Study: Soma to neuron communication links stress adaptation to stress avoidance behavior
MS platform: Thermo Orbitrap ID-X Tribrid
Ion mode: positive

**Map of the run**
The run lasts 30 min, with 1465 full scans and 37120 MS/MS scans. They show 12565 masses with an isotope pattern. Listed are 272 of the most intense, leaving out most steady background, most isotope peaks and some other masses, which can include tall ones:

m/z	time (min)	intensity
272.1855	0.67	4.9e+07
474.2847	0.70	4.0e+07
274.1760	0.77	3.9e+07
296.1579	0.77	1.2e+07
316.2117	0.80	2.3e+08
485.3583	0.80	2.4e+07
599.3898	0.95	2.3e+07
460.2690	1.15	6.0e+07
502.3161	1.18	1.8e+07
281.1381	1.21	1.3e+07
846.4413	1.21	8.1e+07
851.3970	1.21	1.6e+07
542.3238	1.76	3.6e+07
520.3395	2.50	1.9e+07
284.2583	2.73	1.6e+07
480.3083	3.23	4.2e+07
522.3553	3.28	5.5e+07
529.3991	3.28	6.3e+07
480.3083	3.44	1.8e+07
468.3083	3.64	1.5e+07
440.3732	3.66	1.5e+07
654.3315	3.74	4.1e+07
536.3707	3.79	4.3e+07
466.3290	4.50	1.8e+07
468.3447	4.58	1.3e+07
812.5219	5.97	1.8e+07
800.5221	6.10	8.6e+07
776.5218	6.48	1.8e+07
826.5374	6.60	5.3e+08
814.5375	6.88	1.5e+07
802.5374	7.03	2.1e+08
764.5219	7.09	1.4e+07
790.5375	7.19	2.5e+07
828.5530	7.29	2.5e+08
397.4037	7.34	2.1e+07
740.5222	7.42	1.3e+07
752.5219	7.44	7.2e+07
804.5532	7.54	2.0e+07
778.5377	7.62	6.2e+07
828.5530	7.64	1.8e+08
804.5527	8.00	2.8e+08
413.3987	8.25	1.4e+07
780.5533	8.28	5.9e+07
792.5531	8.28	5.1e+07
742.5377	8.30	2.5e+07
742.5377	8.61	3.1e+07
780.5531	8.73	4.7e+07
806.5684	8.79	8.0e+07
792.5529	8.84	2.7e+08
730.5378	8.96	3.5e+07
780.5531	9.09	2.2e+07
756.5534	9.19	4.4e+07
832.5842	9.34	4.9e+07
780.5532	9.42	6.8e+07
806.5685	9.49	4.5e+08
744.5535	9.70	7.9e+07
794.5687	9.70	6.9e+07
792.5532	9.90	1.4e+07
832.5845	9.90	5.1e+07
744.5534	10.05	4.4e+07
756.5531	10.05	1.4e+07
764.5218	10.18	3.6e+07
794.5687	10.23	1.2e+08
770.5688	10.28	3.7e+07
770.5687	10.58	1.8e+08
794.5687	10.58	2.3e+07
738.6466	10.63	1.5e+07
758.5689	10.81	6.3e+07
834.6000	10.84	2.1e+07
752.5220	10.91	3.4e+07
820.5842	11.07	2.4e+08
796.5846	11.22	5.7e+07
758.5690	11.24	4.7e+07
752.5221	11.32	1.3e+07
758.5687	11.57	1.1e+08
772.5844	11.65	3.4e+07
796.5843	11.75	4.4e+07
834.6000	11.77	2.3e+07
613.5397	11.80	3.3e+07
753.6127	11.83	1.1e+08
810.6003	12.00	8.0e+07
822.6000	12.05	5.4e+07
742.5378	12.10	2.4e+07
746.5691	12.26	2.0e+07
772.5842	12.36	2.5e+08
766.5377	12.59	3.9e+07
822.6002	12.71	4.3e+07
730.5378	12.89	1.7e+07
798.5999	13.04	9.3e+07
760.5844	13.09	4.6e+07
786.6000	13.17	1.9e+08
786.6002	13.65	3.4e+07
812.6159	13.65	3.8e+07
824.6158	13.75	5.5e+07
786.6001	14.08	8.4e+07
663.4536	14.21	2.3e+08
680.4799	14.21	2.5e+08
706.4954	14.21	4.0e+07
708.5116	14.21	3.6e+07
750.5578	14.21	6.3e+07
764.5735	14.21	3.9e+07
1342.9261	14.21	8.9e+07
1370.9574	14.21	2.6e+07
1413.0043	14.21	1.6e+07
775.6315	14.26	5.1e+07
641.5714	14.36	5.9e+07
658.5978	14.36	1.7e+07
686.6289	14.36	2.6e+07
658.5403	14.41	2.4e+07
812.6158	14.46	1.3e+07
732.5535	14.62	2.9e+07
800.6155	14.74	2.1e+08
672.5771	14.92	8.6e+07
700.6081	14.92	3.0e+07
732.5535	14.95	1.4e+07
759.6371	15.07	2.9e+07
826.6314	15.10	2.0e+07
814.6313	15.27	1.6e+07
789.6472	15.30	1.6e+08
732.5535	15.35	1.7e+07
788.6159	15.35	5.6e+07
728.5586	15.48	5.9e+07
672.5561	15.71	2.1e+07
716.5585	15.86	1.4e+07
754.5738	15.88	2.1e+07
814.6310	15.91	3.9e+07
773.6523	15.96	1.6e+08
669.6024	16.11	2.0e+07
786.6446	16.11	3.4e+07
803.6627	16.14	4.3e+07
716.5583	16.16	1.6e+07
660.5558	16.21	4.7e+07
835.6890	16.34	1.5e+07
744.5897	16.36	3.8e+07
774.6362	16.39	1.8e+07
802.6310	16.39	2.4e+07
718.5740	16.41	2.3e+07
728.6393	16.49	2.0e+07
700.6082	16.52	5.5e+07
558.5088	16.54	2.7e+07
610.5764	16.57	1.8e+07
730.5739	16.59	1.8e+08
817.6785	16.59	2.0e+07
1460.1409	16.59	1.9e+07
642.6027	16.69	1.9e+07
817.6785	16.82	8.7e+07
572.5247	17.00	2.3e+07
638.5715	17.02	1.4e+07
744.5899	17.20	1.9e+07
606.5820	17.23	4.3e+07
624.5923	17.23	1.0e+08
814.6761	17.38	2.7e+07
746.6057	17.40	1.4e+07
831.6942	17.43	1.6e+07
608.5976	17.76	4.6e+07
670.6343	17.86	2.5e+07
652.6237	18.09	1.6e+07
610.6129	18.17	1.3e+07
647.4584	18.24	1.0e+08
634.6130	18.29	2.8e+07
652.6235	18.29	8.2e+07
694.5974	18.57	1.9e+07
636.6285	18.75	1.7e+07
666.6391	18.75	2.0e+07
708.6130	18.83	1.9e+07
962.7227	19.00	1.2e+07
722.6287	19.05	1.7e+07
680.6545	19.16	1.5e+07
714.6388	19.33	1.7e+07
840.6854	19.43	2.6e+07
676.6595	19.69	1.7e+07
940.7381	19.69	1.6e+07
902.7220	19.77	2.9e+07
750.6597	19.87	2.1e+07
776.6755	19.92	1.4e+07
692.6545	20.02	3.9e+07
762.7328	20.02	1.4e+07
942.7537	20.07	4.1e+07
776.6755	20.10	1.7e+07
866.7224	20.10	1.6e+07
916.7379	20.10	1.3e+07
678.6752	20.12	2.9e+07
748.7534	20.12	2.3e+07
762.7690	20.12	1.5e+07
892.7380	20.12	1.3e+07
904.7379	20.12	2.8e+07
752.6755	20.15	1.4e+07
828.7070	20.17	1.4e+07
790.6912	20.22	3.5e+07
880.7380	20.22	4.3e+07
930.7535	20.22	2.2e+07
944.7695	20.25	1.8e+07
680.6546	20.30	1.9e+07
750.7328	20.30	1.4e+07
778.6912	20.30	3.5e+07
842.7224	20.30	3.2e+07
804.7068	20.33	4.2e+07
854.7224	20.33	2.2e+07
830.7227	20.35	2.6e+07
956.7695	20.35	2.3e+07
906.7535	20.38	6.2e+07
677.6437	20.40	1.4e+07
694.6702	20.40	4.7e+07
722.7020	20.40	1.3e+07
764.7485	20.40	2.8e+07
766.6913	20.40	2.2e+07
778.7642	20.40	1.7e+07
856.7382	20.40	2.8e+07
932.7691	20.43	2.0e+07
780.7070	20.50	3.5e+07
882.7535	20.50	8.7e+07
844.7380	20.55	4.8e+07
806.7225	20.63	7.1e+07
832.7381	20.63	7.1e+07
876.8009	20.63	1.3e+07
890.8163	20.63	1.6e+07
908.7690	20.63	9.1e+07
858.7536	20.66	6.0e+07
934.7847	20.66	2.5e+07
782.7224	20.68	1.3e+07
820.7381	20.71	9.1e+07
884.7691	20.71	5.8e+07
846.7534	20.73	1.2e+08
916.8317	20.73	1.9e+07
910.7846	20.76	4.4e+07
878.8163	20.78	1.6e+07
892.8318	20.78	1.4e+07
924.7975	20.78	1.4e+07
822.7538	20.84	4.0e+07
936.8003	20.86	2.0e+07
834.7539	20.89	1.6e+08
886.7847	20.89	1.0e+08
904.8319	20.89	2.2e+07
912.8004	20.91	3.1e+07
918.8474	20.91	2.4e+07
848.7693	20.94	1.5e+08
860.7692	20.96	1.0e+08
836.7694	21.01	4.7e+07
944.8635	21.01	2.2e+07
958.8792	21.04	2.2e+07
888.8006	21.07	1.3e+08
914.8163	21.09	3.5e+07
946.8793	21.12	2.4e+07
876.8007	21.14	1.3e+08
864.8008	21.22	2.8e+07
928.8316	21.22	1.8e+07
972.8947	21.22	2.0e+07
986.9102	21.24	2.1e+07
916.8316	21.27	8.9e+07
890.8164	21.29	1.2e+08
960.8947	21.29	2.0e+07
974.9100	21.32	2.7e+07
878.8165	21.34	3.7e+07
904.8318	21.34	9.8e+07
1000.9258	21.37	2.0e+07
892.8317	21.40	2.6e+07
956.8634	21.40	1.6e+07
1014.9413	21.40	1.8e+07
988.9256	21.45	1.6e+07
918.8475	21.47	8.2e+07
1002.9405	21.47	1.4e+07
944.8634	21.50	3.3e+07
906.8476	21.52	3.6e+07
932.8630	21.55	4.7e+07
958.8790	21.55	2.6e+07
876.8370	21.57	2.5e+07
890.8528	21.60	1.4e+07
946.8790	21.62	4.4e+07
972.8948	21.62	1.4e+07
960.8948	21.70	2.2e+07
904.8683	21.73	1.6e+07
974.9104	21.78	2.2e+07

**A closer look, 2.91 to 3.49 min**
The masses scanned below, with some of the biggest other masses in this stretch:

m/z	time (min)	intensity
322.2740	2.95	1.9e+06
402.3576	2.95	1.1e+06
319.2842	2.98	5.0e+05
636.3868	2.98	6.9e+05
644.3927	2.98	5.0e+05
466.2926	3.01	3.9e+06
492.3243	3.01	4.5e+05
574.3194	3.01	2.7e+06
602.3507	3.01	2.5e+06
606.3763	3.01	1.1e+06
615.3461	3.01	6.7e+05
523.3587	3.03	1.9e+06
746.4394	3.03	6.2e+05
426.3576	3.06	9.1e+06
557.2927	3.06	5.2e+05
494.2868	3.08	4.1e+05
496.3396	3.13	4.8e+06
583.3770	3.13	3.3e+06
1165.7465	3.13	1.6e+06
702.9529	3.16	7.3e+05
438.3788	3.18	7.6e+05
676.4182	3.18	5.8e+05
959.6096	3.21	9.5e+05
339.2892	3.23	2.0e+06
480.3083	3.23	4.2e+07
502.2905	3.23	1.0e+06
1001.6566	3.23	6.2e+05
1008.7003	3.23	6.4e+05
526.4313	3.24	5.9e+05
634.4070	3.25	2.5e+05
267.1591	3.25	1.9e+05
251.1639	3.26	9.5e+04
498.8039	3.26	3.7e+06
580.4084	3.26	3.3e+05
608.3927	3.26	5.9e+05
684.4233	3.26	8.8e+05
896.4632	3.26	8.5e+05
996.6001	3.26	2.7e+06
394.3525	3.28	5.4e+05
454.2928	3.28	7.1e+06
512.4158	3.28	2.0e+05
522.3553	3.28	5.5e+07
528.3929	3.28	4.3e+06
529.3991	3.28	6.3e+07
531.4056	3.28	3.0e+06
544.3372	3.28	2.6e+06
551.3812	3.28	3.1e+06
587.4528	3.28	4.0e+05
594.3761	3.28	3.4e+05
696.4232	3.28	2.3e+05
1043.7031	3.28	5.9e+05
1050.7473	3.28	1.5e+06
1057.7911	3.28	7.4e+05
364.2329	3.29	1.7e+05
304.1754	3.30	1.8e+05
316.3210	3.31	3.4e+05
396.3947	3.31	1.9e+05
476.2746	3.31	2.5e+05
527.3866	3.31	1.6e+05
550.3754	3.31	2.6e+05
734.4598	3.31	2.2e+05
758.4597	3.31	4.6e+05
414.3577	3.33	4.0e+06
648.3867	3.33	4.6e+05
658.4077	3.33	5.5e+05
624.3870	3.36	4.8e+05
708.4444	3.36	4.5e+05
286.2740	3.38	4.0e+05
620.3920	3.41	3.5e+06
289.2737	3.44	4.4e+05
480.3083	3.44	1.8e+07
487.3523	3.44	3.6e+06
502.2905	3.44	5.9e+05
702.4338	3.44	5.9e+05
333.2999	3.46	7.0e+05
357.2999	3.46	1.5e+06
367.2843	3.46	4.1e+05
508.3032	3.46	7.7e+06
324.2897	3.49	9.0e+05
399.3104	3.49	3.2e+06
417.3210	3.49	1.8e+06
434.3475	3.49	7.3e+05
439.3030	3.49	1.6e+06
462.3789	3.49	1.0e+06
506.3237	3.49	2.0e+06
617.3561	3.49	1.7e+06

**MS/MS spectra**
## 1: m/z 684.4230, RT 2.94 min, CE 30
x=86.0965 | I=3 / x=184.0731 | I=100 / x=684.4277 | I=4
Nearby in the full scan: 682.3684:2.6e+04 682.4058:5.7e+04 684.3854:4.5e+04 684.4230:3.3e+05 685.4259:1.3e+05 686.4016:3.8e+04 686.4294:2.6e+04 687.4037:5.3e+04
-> No annotation.

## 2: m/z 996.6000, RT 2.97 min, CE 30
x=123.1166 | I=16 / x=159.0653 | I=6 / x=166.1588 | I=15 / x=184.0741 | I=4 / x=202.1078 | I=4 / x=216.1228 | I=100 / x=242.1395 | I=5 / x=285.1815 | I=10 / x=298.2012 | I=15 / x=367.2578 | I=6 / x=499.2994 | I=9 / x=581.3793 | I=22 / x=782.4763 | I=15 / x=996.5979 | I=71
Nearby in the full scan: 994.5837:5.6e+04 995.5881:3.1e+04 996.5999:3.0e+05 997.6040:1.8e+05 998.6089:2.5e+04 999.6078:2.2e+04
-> Small ions: 166.1588 C11H20N+, 159.0653 C7H11O4+, 123.1166 C9H15+.

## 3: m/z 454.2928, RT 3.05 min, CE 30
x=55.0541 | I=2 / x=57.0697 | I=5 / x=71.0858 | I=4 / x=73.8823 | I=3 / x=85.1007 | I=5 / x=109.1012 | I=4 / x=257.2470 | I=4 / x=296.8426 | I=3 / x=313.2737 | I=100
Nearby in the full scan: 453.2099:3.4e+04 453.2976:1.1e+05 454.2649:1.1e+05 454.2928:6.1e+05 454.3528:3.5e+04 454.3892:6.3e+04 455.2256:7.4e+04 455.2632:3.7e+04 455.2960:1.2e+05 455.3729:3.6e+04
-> Lipid: LPE 16:0 (C21H44NO7P, [M+H]+).
Peak assignments: 57.0697 C4H9+ | 85.1007 C6H13+ | 257.2470 C16H33O2+ | 313.2737 C19H37O3+

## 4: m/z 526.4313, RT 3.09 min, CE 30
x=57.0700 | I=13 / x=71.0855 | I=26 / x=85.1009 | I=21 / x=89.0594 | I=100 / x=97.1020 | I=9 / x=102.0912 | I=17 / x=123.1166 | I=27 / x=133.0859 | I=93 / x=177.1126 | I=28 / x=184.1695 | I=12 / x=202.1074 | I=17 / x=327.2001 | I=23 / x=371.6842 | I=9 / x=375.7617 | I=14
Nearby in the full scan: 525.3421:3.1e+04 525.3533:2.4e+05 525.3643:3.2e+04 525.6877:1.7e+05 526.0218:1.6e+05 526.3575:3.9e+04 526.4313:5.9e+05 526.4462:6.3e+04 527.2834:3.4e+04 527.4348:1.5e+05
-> [M+NH4]+ of C27H56O8; a weak lead is CCCCCCCCCCCCCOCCOCCOCCOCCOCCOCCOCCO or something close to it. (p = 0.67). Likely class: Organooxygen compounds.
Peak assignments: 57.0700 C4H9+ | 71.0855 C5H11+ | 85.1009 C6H13+ | 123.1166 C9H15+ | 184.1695 C11H22NO+ | 202.1074 C9H16NO4+ | 327.2001 C14H31O8+

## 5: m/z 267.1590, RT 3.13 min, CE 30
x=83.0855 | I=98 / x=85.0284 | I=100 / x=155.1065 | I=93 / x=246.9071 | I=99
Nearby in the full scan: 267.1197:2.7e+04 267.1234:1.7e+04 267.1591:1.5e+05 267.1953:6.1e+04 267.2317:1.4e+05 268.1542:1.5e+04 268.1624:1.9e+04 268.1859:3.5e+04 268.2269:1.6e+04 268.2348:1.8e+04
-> Composition C15H23O4+; not identified further. (p = 0.99).
Peak assignments: 83.0855 C6H11+ | 85.0284 C4H5O2+ | 155.1065 C9H15O2+

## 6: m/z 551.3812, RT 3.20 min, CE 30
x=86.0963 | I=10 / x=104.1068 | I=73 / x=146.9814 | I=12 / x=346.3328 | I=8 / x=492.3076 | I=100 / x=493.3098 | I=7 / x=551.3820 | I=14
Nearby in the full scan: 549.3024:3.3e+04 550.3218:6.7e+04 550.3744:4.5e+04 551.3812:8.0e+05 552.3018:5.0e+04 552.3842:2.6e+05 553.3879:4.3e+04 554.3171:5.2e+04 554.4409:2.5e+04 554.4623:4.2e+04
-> Candidate ion formulas, none certain: C32H52N2NaO4+, score 0.14. Losses from the precursor: C3H9N to 492.3076. Small ions: 104.1068 C5H14NO+, 86.0963 C5H12N+.

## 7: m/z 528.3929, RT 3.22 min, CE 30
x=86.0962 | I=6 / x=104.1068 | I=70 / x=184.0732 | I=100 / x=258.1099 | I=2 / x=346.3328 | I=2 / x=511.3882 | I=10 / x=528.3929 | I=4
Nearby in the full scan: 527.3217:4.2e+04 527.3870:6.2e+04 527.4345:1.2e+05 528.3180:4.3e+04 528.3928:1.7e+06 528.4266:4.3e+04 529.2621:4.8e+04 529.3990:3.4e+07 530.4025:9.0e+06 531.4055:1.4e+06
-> Small ions: 104.1068 C5H14NO+, 86.0962 C5H12N+.

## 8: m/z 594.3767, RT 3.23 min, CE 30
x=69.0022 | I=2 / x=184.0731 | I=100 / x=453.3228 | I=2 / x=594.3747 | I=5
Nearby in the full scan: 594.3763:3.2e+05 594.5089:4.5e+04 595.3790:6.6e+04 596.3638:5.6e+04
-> Tentatively the lipid PC 21:1;O (C29H56NO9P, [M+H]+). (p = 0.52).
Peak assignments: 184.0731 C5H15NO4P+ | 594.3747 C29H57NO9P+ precursor

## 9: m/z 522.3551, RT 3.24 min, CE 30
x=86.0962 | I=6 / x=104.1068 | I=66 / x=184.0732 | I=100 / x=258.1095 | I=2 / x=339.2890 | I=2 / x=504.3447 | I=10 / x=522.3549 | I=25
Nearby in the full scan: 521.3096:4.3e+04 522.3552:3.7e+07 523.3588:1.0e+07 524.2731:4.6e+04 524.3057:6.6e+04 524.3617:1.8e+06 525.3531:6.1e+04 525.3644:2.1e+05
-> Fragments are those of a lysophosphatidylcholine. Mass fits LPC 18:1, C26H52NO7P, as [M+H]+. The chain is known only by its carbons and double bonds.
Peak assignments: 86.0962 C5H12N+ | 104.1068 C5H14NO+ | 184.0732 C5H15NO4P+ | 504.3447 C26H51NO6P+ (loss of H2O) | 522.3549 C26H53NO7P+ precursor

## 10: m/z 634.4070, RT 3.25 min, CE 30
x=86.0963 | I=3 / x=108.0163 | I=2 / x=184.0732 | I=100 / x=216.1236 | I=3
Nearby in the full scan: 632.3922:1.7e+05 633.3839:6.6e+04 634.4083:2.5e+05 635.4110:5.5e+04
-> Likely the lipid PS 26:0 (C32H62NO10P, [M+H-H2O]+). (p = 0.78).
Peak assignments: 184.0732 C5H15NO4P+

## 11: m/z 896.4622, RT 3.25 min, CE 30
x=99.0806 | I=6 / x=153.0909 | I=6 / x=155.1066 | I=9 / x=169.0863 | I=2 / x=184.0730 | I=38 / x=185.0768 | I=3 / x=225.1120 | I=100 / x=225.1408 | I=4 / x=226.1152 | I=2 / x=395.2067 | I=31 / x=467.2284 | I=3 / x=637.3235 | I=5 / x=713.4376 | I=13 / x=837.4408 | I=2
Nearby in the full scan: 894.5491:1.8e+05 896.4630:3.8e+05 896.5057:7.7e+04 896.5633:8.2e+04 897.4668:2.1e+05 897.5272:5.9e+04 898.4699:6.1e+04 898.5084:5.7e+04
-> Small ions: 155.1066 C9H15O2+, 153.0909 C9H13O2+, 99.0806 C6H11O+.

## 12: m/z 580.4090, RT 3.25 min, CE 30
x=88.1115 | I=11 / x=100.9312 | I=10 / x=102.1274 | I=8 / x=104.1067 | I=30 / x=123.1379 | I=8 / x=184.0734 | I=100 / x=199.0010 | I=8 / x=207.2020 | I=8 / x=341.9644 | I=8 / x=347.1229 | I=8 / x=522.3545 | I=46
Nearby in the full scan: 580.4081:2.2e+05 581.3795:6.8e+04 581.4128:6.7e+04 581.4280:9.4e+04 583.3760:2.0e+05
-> Tentative composition C28H59N3O7P+. (p = 0.74).
Peak assignments: 88.1115 C5H14N+ | 102.1274 C6H16N+ | 104.1067 C5H14NO+ | 184.0734 C5H15NO4P+ | 522.3545 C26H53NO7P+ (loss of C2H6N2)

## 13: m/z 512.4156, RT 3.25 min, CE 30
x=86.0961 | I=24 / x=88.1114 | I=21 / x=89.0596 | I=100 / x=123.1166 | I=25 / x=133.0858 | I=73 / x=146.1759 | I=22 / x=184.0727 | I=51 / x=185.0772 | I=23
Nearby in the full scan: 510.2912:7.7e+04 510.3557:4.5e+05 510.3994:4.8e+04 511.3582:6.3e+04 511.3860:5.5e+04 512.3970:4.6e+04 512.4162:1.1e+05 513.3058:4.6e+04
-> Small ions: 133.0858 C6H13O3+, 123.1166 C9H15+, 89.0596 C4H9O2+, 86.0961 C5H12N+.

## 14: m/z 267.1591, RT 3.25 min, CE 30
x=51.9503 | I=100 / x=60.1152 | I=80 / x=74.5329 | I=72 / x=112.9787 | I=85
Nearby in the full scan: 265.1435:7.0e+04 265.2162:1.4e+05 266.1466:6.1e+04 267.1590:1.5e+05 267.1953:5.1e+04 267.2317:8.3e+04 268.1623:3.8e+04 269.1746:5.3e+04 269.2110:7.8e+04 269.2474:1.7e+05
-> Tentative composition C15H23O4+. This scan alone may not settle the call. Some main peaks are unassigned, so the spectrum may be mixed.

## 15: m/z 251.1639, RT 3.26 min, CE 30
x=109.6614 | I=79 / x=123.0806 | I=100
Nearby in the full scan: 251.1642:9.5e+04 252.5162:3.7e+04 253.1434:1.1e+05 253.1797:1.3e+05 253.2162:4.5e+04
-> Composition C15H23O3+; not identified further. This scan alone may not settle the call. (p = 0.95).
Peak assignments: 123.0806 C8H11O+

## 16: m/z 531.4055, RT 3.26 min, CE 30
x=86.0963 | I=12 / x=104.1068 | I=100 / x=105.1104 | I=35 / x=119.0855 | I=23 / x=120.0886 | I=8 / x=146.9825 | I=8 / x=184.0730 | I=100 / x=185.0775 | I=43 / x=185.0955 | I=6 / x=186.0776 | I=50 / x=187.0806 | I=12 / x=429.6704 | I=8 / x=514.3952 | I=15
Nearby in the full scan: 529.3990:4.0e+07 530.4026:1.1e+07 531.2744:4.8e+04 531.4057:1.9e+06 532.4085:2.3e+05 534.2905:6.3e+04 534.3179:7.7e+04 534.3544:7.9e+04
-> Small ions: 119.0855 C9H11+, 104.1068 C5H14NO+, 86.0963 C5H12N+.

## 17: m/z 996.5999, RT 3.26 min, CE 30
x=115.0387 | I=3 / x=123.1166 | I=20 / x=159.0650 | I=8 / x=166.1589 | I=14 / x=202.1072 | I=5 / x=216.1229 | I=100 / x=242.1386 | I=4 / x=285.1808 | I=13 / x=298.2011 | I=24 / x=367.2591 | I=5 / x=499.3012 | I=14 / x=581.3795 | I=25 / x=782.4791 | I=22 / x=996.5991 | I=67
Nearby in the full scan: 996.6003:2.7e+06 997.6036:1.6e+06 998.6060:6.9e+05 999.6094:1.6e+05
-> Small ions: 166.1589 C11H20N+, 159.0650 C7H11O4+, 123.1166 C9H15+.

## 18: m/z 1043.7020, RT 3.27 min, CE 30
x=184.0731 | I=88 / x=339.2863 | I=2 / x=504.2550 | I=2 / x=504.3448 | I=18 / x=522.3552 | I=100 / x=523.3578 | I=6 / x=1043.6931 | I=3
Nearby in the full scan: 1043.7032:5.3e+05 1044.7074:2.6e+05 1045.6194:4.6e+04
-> Comes out with scan 9, and together they fit one molecule, C26H52NO7P, as [M+H]+ there and [2M+H]+ here. So this ion is probably C52H105N2O14P2+.
Peak assignments: 184.0731 C5H15NO4P+ | 1043.6931 C52H105N2O14P2+ precursor

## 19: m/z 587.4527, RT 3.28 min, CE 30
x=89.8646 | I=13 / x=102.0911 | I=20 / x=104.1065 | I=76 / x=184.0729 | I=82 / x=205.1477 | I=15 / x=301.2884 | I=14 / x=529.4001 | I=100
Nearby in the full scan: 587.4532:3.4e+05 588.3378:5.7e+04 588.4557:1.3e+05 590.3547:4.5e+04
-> Small ions: 104.1065 C5H14NO+, 102.0911 C5H12NO+.

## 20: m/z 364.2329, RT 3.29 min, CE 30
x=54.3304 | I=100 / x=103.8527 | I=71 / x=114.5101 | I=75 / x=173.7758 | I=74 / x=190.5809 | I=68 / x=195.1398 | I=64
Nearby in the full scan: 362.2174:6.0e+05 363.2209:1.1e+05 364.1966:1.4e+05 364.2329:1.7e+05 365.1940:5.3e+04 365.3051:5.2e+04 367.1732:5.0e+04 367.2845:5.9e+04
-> Tentative composition C17H34NO7+. This ion alone may not settle the call. Some main peaks are unassigned, so the spectrum may be mixed.

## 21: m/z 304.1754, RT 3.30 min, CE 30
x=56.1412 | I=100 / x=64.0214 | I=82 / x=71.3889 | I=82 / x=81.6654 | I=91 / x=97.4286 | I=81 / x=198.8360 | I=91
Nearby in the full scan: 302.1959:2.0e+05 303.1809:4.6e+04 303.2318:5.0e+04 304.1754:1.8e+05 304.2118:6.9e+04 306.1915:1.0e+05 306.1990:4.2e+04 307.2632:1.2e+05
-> Tentative composition C14H26NO6+. This scan alone may not settle the call. Some main peaks are unassigned, so the spectrum may be mixed.

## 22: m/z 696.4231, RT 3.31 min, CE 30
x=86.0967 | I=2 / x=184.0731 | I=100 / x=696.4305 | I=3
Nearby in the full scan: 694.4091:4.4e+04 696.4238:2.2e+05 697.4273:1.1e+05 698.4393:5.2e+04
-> Tentative composition C37H63NO9P+. This ion alone may not settle the call. (p = 0.70).
Peak assignments: 184.0731 C5H15NO4P+

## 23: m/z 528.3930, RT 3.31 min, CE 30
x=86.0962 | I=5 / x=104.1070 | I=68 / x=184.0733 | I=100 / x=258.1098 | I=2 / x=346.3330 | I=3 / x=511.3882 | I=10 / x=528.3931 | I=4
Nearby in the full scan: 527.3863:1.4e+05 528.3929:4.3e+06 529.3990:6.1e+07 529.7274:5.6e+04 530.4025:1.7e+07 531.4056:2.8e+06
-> Small ions: 104.1070 C5H14NO+, 86.0962 C5H12N+.

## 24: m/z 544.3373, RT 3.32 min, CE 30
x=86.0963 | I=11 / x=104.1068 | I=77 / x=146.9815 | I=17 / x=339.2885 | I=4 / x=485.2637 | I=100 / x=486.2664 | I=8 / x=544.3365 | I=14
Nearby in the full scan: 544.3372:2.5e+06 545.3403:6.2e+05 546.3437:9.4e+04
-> Appears at about the same time as scan 9, and the two masses fit one molecule, C26H52NO7P, as [M+H]+ there and [M+Na]+ here. C26H52NO7P, seen as [M+Na]+: LPC 18:1. Compound class: lysophosphatidylcholine.
Peak assignments: 86.0963 C5H12N+ | 104.1068 C5H14NO+ | 146.9815 C2H5NaO4P+ | 339.2885 C21H39O3+ | 485.2637 C23H43NaO7P+ (loss of C3H9N) | 544.3365 C26H52NNaO7P+ precursor

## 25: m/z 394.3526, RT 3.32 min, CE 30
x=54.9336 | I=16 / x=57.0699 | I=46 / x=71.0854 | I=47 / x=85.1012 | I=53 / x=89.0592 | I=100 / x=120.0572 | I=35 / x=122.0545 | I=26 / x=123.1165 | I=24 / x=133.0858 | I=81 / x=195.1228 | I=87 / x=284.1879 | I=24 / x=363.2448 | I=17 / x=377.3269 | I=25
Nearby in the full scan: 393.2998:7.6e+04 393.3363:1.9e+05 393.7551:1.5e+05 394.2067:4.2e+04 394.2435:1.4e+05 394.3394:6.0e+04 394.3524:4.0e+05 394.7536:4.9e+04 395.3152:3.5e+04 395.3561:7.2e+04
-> Likely formula C21H44O5 ([M+NH4]+, ion C21H48NO5+). (p = 0.95). Likely class: Organooxygen compounds.
Peak assignments: 57.0699 C4H9+ | 71.0854 C5H11+ | 85.1012 C6H13+ | 123.1165 C9H15+ | 195.1228 C8H19O5+

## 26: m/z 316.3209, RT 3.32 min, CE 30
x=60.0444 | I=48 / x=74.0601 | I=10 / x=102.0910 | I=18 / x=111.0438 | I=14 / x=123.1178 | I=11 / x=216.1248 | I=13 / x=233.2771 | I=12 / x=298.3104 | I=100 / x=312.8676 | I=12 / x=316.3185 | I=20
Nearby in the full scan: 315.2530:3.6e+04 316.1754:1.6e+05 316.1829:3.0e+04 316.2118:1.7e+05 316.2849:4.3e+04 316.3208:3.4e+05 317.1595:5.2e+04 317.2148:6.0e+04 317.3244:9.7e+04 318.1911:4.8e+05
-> Likely formula C19H41NO2 ([M+H]+, ion C19H42NO2+). (p = 0.77) The spectrum may be mixed.
Peak assignments: 60.0444 C2H6NO+ | 74.0601 C3H8NO+ | 102.0910 C5H12NO+ | 298.3104 C19H40NO+ (loss of H2O) | 316.3185 C19H42NO2+ precursor

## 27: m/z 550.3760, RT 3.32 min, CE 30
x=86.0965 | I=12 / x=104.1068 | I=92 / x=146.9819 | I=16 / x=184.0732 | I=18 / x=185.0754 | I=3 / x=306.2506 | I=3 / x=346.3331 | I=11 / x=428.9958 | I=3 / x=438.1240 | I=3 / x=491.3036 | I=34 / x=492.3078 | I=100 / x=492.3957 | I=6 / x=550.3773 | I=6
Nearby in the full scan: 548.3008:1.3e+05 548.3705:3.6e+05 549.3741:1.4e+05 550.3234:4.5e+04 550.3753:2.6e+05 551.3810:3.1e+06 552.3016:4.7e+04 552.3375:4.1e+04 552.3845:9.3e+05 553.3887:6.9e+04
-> Small ions: 104.1068 C5H14NO+, 86.0965 C5H12N+.

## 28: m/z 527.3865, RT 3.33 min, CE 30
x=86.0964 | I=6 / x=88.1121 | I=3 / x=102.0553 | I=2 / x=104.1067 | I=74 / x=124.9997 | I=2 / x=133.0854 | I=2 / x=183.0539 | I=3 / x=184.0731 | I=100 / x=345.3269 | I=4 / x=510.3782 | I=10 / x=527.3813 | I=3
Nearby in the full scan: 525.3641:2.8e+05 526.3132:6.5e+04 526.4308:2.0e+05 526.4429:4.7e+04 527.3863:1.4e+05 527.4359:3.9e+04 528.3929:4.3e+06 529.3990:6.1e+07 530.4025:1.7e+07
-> Small ions: 104.1067 C5H14NO+, 86.0964 C5H12N+.

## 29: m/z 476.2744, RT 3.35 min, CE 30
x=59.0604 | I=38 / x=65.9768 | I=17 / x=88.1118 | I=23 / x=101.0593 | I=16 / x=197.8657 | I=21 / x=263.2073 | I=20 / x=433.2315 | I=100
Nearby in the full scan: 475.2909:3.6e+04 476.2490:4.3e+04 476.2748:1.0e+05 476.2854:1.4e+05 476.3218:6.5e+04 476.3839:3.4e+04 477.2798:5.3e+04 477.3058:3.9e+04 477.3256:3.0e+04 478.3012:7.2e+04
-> This mass peaks at the same time as that of scan 3, and the two masses fit one molecule, C21H44NO7P, as [M+H]+ there and [M+Na]+ here. Tentatively the lipid LPE 16:0 (C21H44NO7P, [M+Na]+). (p = 0.57) The spectrum may be mixed.
Peak assignments: 88.1118 C5H14N+ | 101.0593 C5H9O2+ | 433.2315 C19H39NaO7P+ (loss of C2H5N)

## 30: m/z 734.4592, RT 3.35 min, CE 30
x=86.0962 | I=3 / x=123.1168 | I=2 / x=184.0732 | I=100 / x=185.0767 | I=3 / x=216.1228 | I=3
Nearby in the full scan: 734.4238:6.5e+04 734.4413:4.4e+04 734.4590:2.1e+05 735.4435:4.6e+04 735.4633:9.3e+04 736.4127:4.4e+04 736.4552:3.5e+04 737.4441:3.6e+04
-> Tentative composition C37H69NO11P+. (p = 0.58).
Peak assignments: 184.0732 C5H15NO4P+

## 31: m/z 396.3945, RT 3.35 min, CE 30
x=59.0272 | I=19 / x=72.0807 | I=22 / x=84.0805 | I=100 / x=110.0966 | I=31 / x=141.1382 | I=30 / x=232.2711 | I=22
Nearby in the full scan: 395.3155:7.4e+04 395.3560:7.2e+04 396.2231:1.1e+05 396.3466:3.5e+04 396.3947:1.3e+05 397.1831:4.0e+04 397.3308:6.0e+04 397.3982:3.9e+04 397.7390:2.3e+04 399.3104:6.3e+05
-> Candidate ion formulas, none certain: C24H50N3O+, score 0.49. Small ions: 141.1382 C8H17N2+, 110.0966 C7H12N+, 84.0805 C5H10N+, 72.0807 C4H10N+. The spectrum may be mixed.

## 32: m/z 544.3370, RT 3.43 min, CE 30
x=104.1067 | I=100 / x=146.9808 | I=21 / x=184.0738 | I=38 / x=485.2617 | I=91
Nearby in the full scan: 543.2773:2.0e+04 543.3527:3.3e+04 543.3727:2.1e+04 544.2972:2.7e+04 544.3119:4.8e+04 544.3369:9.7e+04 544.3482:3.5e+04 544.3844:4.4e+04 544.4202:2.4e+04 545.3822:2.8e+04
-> Elutes with scan 9, and the two masses fit one molecule, C26H52NO7P, as [M+H]+ there and [M+Na]+ here. The ion is then C26H52NNaO7P+.
Peak assignments: 104.1067 C5H14NO+ | 146.9808 C2H5NaO4P+ | 485.2617 C23H43NaO7P+ (loss of C3H9N)

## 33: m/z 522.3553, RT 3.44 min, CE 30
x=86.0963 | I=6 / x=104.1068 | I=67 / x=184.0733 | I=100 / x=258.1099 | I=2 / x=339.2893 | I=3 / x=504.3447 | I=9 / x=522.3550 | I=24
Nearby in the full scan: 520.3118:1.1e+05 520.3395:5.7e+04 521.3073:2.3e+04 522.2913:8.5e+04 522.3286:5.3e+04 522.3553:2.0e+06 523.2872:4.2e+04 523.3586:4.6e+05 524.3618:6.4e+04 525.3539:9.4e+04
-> [M+H]+ of LPC 18:1, C26H52NO7P (rule-based lipid annotation).
Peak assignments: 86.0963 C5H12N+ | 104.1068 C5H14NO+ | 184.0733 C5H15NO4P+ | 504.3447 C26H51NO6P+ (loss of H2O) | 522.3550 C26H53NO7P+ precursor

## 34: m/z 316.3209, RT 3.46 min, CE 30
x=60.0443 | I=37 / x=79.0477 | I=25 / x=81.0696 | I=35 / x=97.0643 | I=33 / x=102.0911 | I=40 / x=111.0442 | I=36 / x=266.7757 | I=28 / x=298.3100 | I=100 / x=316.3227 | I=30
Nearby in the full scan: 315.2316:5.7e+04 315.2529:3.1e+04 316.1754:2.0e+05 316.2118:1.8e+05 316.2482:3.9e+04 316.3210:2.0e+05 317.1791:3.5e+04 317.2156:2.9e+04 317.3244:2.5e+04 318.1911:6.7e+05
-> Composition C19H42NO2+; not identified further. (p = 0.99).
Peak assignments: 81.0696 C6H9+ | 97.0643 C6H9O+ | 298.3100 C19H40NO+ (loss of H2O) | 316.3227 C19H42NO2+ precursor

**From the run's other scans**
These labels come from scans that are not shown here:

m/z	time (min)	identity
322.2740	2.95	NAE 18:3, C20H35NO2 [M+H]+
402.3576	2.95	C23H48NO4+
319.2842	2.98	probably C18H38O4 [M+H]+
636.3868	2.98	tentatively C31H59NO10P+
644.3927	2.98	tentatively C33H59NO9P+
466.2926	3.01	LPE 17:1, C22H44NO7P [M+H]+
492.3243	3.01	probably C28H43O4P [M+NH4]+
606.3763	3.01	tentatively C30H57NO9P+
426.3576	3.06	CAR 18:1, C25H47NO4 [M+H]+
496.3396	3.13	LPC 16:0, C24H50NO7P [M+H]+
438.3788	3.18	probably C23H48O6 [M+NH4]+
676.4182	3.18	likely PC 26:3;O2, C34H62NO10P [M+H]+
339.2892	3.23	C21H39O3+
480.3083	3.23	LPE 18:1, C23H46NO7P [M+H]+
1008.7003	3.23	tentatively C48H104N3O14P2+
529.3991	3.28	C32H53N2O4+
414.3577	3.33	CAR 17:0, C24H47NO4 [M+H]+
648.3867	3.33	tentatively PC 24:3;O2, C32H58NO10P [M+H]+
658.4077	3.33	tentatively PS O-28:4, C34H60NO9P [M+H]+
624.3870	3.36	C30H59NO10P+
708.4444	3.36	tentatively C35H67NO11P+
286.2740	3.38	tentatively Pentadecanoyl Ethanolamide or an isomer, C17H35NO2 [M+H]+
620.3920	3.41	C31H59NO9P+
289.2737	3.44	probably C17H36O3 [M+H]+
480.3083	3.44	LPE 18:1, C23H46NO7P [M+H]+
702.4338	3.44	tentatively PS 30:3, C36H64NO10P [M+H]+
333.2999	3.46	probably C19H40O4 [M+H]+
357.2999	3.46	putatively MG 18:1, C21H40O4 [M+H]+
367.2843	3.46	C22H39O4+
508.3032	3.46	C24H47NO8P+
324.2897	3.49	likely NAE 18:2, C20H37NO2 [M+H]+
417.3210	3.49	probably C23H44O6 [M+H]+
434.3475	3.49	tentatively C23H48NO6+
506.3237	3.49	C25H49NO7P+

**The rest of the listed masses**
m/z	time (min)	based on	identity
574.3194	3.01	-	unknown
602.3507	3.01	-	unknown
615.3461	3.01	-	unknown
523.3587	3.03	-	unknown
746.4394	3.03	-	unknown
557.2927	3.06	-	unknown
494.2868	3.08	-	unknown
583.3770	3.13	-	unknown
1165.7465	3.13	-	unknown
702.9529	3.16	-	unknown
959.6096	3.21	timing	probably [2M+H]+ of the molecule that gives 480.3083 (LPE 18:1)
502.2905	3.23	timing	probably [M+Na]+ of the molecule that gives 480.3083 (LPE 18:1)
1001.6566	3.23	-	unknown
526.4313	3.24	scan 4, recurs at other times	tentatively CCCCCCCCCCCCCOCCOCCOCCOCCOCCOCCOCCO or an isomer, C27H56O8 [M+NH4]+, usually a lab contaminant (perhaps background, or a peak's tail)
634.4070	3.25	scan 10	likely PS 26:0, C32H62NO10P [M+H-H2O]+
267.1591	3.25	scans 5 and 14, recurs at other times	C15H23O4+ (perhaps background, or a peak's tail)
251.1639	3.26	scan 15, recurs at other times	probably C15H23O3+ (perhaps background, or a peak's tail)
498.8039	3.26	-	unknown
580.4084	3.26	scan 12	tentatively C28H59N3O7P+
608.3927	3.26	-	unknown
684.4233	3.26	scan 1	unknown
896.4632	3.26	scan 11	unknown
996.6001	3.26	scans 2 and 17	unknown
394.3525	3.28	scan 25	probably C21H44O5 [M+NH4]+
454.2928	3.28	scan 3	LPE 16:0, C21H44NO7P [M+H]+
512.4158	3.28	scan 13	unknown
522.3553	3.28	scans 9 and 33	LPC 18:1, C26H52NO7P [M+H]+
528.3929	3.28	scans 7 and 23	unknown
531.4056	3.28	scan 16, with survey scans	probably an isotope peak of 529.3991
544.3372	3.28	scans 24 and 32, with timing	probably [M+Na]+ of the molecule that gives 522.3553 (LPC 18:1)
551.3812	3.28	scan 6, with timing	probably [M+Na]+ of the molecule that gives 529.3991 (C32H52N2O4)
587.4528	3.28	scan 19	unknown
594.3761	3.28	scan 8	tentatively PC 21:1;O, C29H56NO9P [M+H]+
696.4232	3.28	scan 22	tentatively C37H63NO9P+
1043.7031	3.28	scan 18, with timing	probably [2M+H]+ of the molecule that gives 522.3553 (LPC 18:1)
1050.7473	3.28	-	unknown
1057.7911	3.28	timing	probably [2M+H]+ of the molecule that gives 529.3991 (C32H52N2O4)
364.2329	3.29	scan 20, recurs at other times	tentatively C17H34NO7+ (the spectrum may be mixed) (perhaps background, or a peak's tail)
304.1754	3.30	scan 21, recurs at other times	tentatively C14H26NO6+ (the spectrum may be mixed) (perhaps background, or a peak's tail)
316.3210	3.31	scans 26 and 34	probably C19H41NO2 [M+H]+ (the spectrum may be mixed)
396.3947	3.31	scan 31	unknown
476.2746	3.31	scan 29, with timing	probably [M+Na]+ of the molecule that gives 454.2928 (LPE 16:0)
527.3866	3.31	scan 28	unknown
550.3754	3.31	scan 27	unknown
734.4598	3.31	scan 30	tentatively C37H69NO11P+
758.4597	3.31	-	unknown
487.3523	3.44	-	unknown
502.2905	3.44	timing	probably [M+Na]+ of the molecule that gives 480.3083 (LPE 18:1)
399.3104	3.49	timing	probably [M+H-H2O]+ of the molecule that gives 417.3210 (C23H44O6)
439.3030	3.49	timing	probably [M+Na]+ of the molecule that gives 417.3210 (C23H44O6)
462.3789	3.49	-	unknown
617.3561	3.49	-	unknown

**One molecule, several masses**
- At 3.23 min, 3 masses probably come from one molecule, LPE 18:1 (C23H46NO7P): 480.3083 [M+H]+, 502.2905 [M+Na]+ and 959.6096 [2M+H]+.
- At 3.28 min, 3 masses probably come from one molecule, LPC 18:1 (C26H52NO7P): 522.3553 [M+H]+, 544.3372 [M+Na]+ and 1043.7031 [2M+H]+.
- At 3.28 min, 2 masses probably come from one molecule, LPE 16:0 (C21H44NO7P): 454.2928 [M+H]+ and 476.2746 [M+Na]+.
- At 3.28 min, 3 masses probably come from one molecule, C32H52N2O4: 529.3991 [M+H]+, 551.3812 [M+Na]+ and 1057.7911 [2M+H]+.
- At 3.44 min, 2 masses probably come from one molecule, LPE 18:1 (C23H46NO7P): 480.3083 [M+H]+ and 502.2905 [M+Na]+.
- At 3.49 min, 3 masses probably come from one molecule, C23H44O6: 417.3210 [M+H]+, 439.3030 [M+Na]+ and 399.3104 [M+H-H2O]+.